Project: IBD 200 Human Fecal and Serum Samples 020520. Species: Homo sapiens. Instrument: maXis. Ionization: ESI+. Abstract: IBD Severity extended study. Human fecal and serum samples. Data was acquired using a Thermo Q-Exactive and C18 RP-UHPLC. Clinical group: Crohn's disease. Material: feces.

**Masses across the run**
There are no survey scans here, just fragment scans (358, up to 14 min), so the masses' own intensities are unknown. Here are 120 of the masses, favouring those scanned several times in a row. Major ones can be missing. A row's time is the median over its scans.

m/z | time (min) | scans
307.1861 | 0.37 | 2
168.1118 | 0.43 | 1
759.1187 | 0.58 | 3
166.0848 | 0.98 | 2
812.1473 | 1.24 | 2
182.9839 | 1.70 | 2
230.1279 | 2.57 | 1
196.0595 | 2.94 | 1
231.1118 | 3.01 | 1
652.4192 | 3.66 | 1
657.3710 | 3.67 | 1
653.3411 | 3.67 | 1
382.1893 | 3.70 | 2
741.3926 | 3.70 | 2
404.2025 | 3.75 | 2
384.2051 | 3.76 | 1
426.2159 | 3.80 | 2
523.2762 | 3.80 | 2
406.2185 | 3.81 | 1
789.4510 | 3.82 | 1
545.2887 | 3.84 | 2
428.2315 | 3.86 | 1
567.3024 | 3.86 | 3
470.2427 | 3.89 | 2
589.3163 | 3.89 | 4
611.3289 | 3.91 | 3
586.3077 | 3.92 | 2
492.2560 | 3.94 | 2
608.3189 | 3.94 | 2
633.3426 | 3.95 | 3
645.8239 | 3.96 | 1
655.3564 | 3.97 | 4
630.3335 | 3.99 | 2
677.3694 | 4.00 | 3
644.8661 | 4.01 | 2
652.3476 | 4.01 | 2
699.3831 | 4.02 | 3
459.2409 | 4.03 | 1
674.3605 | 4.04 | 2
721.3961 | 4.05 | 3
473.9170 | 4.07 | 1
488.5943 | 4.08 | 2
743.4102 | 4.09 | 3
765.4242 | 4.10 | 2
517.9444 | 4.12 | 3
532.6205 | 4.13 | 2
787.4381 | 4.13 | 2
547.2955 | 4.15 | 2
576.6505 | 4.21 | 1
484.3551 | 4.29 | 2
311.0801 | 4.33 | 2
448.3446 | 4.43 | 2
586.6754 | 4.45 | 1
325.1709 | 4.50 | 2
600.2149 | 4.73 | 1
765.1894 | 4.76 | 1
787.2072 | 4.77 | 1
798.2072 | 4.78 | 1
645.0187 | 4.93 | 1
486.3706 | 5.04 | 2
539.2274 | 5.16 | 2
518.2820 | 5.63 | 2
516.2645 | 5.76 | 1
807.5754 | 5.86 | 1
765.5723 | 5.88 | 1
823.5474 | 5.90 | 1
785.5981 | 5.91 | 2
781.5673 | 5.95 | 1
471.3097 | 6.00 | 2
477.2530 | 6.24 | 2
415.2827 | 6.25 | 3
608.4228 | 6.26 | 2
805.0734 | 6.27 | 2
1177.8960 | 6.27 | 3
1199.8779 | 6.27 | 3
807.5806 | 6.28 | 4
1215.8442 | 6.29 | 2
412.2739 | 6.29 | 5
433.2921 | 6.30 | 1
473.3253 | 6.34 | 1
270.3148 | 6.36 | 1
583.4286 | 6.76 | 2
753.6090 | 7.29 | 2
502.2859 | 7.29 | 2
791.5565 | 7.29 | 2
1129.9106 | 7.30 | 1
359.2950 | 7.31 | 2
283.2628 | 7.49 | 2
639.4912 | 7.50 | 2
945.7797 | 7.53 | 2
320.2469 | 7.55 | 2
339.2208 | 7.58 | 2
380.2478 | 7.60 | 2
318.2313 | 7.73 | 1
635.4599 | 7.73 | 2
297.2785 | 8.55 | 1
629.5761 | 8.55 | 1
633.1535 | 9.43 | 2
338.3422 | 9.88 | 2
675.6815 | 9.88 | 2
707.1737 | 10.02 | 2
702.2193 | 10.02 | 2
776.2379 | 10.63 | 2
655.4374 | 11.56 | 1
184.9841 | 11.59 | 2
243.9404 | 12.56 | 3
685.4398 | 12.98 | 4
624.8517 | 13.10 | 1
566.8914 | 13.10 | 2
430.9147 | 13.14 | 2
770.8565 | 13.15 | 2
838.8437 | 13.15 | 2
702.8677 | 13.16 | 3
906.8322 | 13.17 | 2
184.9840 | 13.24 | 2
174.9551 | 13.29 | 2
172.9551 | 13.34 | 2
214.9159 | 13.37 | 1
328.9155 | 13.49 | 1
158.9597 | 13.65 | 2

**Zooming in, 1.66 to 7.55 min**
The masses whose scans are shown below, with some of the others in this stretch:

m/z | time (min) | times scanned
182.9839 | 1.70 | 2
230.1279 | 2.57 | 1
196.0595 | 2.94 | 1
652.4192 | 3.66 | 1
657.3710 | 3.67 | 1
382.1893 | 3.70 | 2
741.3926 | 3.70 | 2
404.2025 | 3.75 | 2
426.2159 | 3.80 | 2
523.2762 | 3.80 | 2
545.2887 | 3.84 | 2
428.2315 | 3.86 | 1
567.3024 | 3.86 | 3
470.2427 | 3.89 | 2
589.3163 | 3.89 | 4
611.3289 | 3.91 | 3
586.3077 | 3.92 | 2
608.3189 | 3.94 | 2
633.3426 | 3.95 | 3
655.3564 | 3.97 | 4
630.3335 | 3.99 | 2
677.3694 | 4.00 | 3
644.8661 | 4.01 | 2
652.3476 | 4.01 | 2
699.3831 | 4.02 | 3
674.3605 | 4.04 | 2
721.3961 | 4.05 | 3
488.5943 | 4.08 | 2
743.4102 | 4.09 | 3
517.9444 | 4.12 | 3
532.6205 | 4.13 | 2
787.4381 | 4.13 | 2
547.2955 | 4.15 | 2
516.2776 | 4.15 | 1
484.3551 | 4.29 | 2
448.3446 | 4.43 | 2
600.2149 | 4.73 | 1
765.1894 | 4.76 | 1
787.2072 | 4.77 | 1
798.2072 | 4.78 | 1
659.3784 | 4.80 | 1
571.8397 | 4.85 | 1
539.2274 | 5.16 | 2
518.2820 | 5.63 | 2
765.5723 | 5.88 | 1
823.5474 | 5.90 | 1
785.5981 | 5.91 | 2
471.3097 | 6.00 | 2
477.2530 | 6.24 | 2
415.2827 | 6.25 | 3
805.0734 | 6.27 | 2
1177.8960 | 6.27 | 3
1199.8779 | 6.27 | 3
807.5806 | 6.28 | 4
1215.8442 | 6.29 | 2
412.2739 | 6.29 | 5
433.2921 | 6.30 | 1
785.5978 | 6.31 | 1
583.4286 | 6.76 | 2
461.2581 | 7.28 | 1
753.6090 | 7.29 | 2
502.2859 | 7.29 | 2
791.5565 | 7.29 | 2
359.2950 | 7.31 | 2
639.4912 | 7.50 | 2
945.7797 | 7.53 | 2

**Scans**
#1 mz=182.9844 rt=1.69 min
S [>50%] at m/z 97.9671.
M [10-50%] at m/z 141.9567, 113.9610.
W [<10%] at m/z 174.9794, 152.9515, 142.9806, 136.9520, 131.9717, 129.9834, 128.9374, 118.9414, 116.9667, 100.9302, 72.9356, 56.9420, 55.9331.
Reads as inorganic or metal-containing ion.

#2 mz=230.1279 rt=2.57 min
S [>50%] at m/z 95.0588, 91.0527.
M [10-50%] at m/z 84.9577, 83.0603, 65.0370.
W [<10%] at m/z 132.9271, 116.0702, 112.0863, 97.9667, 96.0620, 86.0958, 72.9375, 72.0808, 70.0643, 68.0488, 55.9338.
[M+H]+ of C13H15N3O; best candidate, uncertain: N-[2-(1H-imidazol-5-yl)ethyl]-2-phenylacetamide, O=C(Cc1ccccc1)NCCc1cnc[nH]1.
Annotated peaks:
112.0863 = C5H10N3+
95.0588 = C5H7N2+
91.0527 = C7H7+
86.0958 = C5H12N+
83.0603 = C4H7N2+
72.0808 = C4H10N+
70.0643 = C4H8N+
68.0488 = C4H6N+
65.0370 = C5H5+
Chance of each structure for C13H15N3O [M+H]+:
56% N-[2-(1H-imidazol-5-yl)ethyl]-2-phenylacetamide, O=C(Cc1ccccc1)NCCc1cnc[nH]1
3% N-[2-(1H-imidazol-2-yl)ethyl]-2-phenylacetamide, O=C(Cc1ccccc1)NCCc1ncc[nH]1
41% other

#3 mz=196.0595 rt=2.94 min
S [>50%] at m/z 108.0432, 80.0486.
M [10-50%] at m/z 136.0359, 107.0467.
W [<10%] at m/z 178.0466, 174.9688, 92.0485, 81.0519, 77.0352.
[M+H]+ of C9H9NO4, probably N-Acetyl Mesalazine, CC(=O)Nc1ccc(O)c(C(=O)O)c1. Likely class: Benzene and substituted derivatives.
Annotated peaks:
178.0466 = C9H8NO3+ (loss of H2O)
136.0359 = C7H6NO2+ (loss of C2H4O2)
108.0432 = C6H6NO+ (loss of C3H4O3)
107.0467 = C7H7O+ (loss of C2H3NO3)
92.0485 = C6H6N+
80.0486 = C5H6N+
Chance of each structure for C9H9NO4 [M+H]+:
87% N-Acetyl Mesalazine, CC(=O)Nc1ccc(O)c(C(=O)O)c1
13% other

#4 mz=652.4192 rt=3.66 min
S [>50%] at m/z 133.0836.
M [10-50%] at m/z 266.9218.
[M+NH4]+ of C28H58O15, probably HO-PEG14-OH, OCCOCCOCCOCCOCCOCCOCCOCCOCCOCCOCCOCCOCCOCCO. Likely class: Organooxygen compounds. A better scan would help confirm this.
Annotated peaks:
133.0836 = C6H13O3+ (piece *CCOCCOCCO)
Chance of each structure for C28H58O15 [M+NH4]+:
72% HO-PEG14-OH, OCCOCCOCCOCCOCCOCCOCCOCCOCCOCCOCCOCCOCCOCCO
28% other

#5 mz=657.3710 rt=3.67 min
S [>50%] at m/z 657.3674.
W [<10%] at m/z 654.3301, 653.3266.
Appears at about the same time as scan 4, and together they fit one molecule, C28H58O15, as [M+NH4]+ there and [M+Na]+ here. The ion is then C28H58NaO15+.

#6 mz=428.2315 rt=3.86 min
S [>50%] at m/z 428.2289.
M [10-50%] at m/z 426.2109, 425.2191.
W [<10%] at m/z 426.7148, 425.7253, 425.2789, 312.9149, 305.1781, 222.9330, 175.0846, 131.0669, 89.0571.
Ion formula probably C22H30N5O4+. A better scan would help confirm this.

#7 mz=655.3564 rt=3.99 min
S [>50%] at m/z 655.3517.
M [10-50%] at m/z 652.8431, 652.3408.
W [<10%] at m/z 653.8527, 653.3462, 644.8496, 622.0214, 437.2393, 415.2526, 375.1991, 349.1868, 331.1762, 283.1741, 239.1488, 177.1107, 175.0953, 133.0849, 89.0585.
Ion formula probably C28H56NaO15+. A better scan would help confirm this.

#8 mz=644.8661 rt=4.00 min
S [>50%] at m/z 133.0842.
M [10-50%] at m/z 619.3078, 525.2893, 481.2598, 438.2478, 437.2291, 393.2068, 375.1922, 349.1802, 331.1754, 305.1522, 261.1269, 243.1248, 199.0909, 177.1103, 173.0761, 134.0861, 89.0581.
Low-mass fragments fit 89.0581 C4H9O2+. Possible markers: 89.0581 (polyethylene glycol unit). No confident formula. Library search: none.

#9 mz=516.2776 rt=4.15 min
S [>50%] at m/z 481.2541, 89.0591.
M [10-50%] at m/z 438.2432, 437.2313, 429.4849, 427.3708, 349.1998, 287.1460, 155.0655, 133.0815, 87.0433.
Low-mass fragments fit 89.0591 C4H9O2+, 87.0433 C4H7O2+. Possible markers: 89.0591 (polyethylene glycol unit). No confident formula. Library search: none.

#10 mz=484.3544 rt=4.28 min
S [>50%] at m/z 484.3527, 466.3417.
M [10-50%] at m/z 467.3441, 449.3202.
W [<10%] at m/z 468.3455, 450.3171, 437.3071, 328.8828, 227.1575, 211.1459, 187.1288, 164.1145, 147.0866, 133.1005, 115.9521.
Neutral losses: H2O to 466.3417. Candidate ion formulas, none certain: C29H46N3O3+, score 0.47. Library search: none.

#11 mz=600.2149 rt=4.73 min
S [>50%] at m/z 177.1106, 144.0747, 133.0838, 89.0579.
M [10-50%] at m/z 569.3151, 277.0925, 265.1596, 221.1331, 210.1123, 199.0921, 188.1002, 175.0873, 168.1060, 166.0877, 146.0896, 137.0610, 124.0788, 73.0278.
Low-mass fragments fit 89.0579 C4H9O2+, 73.0278 C3H5O2+. Possible markers: 89.0579 (polyethylene glycol unit). No confident formula. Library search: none.

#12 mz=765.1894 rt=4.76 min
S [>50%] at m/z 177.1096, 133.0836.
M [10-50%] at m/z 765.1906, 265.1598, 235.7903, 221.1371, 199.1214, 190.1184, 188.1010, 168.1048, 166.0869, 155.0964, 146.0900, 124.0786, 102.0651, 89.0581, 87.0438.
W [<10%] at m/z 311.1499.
Low-mass fragments fit 89.0581 C4H9O2+, 87.0438 C4H7O2+. Possible markers: 89.0581 (polyethylene glycol unit). No confident formula. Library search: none.

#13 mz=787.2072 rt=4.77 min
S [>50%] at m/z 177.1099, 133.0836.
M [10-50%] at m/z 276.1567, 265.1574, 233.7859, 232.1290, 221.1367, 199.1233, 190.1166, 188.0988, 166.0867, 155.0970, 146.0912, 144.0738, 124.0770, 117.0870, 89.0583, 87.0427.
Low-mass fragments fit 89.0583 C4H9O2+, 87.0427 C4H7O2+. Possible markers: 89.0583 (polyethylene glycol unit). No confident formula. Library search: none.

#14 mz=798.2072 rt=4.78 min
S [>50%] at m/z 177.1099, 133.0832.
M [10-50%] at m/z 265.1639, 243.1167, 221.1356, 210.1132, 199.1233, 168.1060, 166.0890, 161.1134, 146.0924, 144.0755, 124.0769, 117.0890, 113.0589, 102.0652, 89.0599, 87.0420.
Low-mass fragments fit 89.0599 C4H9O2+, 87.0420 C4H7O2+. No confident formula. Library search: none.

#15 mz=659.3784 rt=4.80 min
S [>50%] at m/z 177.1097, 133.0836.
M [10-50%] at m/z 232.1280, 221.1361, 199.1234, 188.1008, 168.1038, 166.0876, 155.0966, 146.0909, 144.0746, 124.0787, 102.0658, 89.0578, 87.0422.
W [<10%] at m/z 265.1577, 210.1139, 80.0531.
Low-mass fragments fit 89.0578 C4H9O2+, 87.0422 C4H7O2+. Possible markers: 89.0578 (polyethylene glycol unit). No confident formula. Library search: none.

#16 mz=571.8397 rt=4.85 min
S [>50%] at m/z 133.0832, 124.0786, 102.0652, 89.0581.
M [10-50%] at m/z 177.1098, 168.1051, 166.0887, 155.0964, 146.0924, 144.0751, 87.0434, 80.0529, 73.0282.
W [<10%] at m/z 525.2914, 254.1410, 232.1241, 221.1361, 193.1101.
Low-mass fragments fit 89.0581 C4H9O2+, 87.0434 C4H7O2+, 73.0282 C3H5O2+. Possible markers: 89.0581 (polyethylene glycol unit). No confident formula. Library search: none.

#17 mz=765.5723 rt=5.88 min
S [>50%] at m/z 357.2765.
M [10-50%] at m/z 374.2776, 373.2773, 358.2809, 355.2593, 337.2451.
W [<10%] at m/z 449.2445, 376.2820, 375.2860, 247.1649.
Tentatively CC(CCC(=O)OC1CCC2(C)C(C1)CC(O)C1C2CCC2(C)C(C(C)CCC(=O)O)CCC12)C1CCC2C3C(=O)CC4CC(O)CCC4(C)C3CCC12C or a related isomer (C48H76O7, [M+H]+). Likely class: Steroids and steroid derivatives.
Annotated peaks:
449.2445 = C25H37O7+
375.2860 = C24H39O3+
357.2765 = C24H37O2+
355.2593 = C24H35O2+
337.2451 = C24H33O+
247.1649 = C16H23O2+
Chance of each structure:
27% CC(CCC(=O)OC1CCC2(C)C(C1)CC(O)C1C2CCC2(C)C(C(C)CCC(=O)O)CCC12)C1CCC2C3C(=O)CC4CC(O)CCC4(C)C3CCC12C as [M+H]+
9% CC(CCC(=O)O)C1CCC2C3C(O)CC4CC(OC(=O)CCC(C)C5CCC6C7C(O)CC8CC(O)CCC8(C)C7CC(O)C56C)CCC4(C)C3CCC12C as [M+H-H2O]+
5% CC(CCC(=O)OC1CCC2(C)C(CCC3C2CC(O)C2(C)C(C(C)CCC(=O)O)CCC32)C1)C1CCC2C3CCC4CC(O)CCC4(C)C3CC(=O)C12C as [M+H]+
59% other

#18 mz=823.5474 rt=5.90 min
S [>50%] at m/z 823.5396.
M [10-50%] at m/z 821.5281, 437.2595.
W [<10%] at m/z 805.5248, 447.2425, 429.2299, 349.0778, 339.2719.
Ion formula probably C48H80KO8+. Another ion of the same compound would help confirm this.

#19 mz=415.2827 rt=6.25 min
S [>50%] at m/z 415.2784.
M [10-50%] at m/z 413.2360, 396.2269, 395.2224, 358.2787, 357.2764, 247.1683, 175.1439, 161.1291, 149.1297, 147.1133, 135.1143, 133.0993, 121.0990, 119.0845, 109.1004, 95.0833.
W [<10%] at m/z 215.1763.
The ion is C24H40NaO4+. Likely class: Steroids and steroid derivatives.
Annotated peaks:
415.2784 = precursor
247.1683 = C16H23O2+
133.0993 = C10H13+
119.0845 = C9H11+
109.1004 = C8H13+

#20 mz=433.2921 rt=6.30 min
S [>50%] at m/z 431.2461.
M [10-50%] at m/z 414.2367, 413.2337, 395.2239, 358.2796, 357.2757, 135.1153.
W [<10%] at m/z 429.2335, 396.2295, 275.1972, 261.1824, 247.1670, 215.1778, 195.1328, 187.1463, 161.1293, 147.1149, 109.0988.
The ion is C24H42NaO5+. Another ion of the same compound would help confirm this. Some main peaks are unassigned, so the spectrum may be mixed.

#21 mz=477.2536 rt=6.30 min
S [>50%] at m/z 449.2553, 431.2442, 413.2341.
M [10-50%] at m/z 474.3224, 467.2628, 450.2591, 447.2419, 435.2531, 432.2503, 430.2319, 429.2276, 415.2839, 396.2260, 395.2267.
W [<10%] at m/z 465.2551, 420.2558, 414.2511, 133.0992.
Neutral losses: CO to 449.2553, CH2O2 to 431.2442, CH2O2 + H2O to 413.2341. No confident formula. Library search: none.

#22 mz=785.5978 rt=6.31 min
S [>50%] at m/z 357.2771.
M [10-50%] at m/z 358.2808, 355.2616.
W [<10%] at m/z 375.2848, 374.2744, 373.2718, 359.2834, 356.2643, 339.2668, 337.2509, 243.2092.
Ion formula probably C48H81O8+. A better scan would help confirm this.
Annotated peaks:
375.2848 = C24H39O3+
373.2718 = C24H37O3+
357.2771 = C24H37O2+
355.2616 = C24H35O2+
339.2668 = C24H35O+

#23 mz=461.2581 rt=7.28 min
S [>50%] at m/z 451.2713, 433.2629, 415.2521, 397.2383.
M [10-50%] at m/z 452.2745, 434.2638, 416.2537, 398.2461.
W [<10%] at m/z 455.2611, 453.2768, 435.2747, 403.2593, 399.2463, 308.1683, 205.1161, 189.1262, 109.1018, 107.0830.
Neutral losses: CH2O2 + H2O to 397.2383. Low-mass fragments fit 109.1018 C8H13+. No confident formula. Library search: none.

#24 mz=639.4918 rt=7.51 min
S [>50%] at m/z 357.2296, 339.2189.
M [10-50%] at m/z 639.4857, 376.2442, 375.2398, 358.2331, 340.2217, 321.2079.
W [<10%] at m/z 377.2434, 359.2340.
Ion formula probably C36H67N2O7+. This spectrum alone may not be enough to confirm it.

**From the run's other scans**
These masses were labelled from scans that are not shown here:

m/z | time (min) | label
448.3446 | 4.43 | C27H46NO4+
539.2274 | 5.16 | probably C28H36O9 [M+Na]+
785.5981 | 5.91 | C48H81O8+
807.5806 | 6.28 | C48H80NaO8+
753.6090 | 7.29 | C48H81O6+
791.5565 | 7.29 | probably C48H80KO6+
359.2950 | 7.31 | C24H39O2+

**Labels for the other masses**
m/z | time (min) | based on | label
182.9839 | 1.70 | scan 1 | probably an inorganic or metal-containing ion
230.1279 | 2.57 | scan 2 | tentatively N-[2-(1H-imidazol-5-yl)ethyl]-2-phenylacetamide, C13H15N3O [M+H]+
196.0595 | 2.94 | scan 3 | likely N-Acetyl Mesalazine, C9H9NO4 [M+H]+
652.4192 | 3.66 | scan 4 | likely HO-PEG14-OH, C28H58O15 [M+NH4]+, usually a lab contaminant
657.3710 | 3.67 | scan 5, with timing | probably [M+Na]+ of the molecule that gives 652.4192 (likely HO-PEG14-OH), usually a lab contaminant
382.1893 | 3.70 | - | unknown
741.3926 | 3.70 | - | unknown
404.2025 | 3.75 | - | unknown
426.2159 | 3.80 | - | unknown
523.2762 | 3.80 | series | likely a PEG-type polymer or detergent, in a series 44.026 Da apart in neutral mass
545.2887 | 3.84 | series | likely a PEG-type polymer or detergent, in a series 44.026 Da apart in neutral mass
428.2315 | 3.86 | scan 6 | tentatively C22H30N5O4+
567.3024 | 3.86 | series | likely a PEG-type polymer or detergent, in a series 44.026 Da apart in neutral mass
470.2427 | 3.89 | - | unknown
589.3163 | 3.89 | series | likely a PEG-type polymer or detergent, in a series 44.026 Da apart in neutral mass
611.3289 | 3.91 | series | likely a PEG-type polymer or detergent, in a series 44.026 Da apart in neutral mass
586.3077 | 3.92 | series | likely a PEG-type polymer or detergent, in a series 44.026 Da apart in neutral mass
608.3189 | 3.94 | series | likely a PEG-type polymer or detergent, in a series 44.026 Da apart in neutral mass
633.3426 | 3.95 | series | likely a PEG-type polymer or detergent, in a series 44.026 Da apart in neutral mass
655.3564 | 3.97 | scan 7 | tentatively C28H56NaO15+, in a PEG-type series, so probably a contaminant
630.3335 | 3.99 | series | likely a PEG-type polymer or detergent, in a series 44.026 Da apart in neutral mass
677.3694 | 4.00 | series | likely a PEG-type polymer or detergent, in a series 44.026 Da apart in neutral mass
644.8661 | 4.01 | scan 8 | unknown
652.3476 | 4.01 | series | likely a PEG-type polymer or detergent, in a series 44.026 Da apart in neutral mass
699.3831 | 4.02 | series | likely a PEG-type polymer or detergent, in a series 44.026 Da apart in neutral mass
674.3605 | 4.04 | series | likely a PEG-type polymer or detergent, in a series 44.026 Da apart in neutral mass
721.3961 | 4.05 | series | likely a PEG-type polymer or detergent, in a series 44.026 Da apart in neutral mass
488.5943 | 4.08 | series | likely a PEG-type polymer or detergent, in a series 44.026 Da apart in neutral mass
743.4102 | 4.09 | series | likely a PEG-type polymer or detergent, in a series 44.026 Da apart in neutral mass
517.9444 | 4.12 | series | likely a PEG-type polymer or detergent, in a series 44.026 Da apart in neutral mass
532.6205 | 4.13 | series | likely a PEG-type polymer or detergent, in a series 44.026 Da apart in neutral mass
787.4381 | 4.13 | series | likely a PEG-type polymer or detergent, in a series 44.026 Da apart in neutral mass
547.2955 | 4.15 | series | likely a PEG-type polymer or detergent, in a series 44.026 Da apart in neutral mass
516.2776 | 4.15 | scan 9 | unknown
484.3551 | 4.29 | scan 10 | unknown
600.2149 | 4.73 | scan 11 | unknown
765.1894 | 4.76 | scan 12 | unknown
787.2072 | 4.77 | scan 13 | unknown
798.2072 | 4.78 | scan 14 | unknown
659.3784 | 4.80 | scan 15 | unknown
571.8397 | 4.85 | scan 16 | unknown
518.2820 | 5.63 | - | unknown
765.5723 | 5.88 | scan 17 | tentatively CC(CCC(=O)OC1CCC2(C)C(C1)CC(O)C1C2CCC2(C)C(C(C)CCC(=O)O)CCC12)C1CCC2C3C(=O)CC4CC(O)CCC4(C)C3CCC12C or an isomer, C48H76O7 [M+H]+
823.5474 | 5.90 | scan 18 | tentatively C48H80KO8+
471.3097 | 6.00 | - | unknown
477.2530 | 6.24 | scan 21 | unknown
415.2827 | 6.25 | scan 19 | C24H40NaO4+
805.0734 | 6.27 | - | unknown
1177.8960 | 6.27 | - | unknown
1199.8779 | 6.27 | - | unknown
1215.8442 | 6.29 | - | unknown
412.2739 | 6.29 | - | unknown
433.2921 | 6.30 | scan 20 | probably C24H42NaO5+ (the spectrum may be mixed)
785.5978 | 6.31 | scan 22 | tentatively C48H81O8+
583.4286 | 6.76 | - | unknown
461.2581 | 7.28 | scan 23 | unknown
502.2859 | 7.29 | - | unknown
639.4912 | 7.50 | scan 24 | tentatively C36H67N2O7+
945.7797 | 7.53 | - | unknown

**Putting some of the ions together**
- At 3.66 min, 2 masses probably come from one molecule, likely HO-PEG14-OH (C28H58O15), usually a lab contaminant: 652.4192 [M+NH4]+ and 657.3710 [M+Na]+.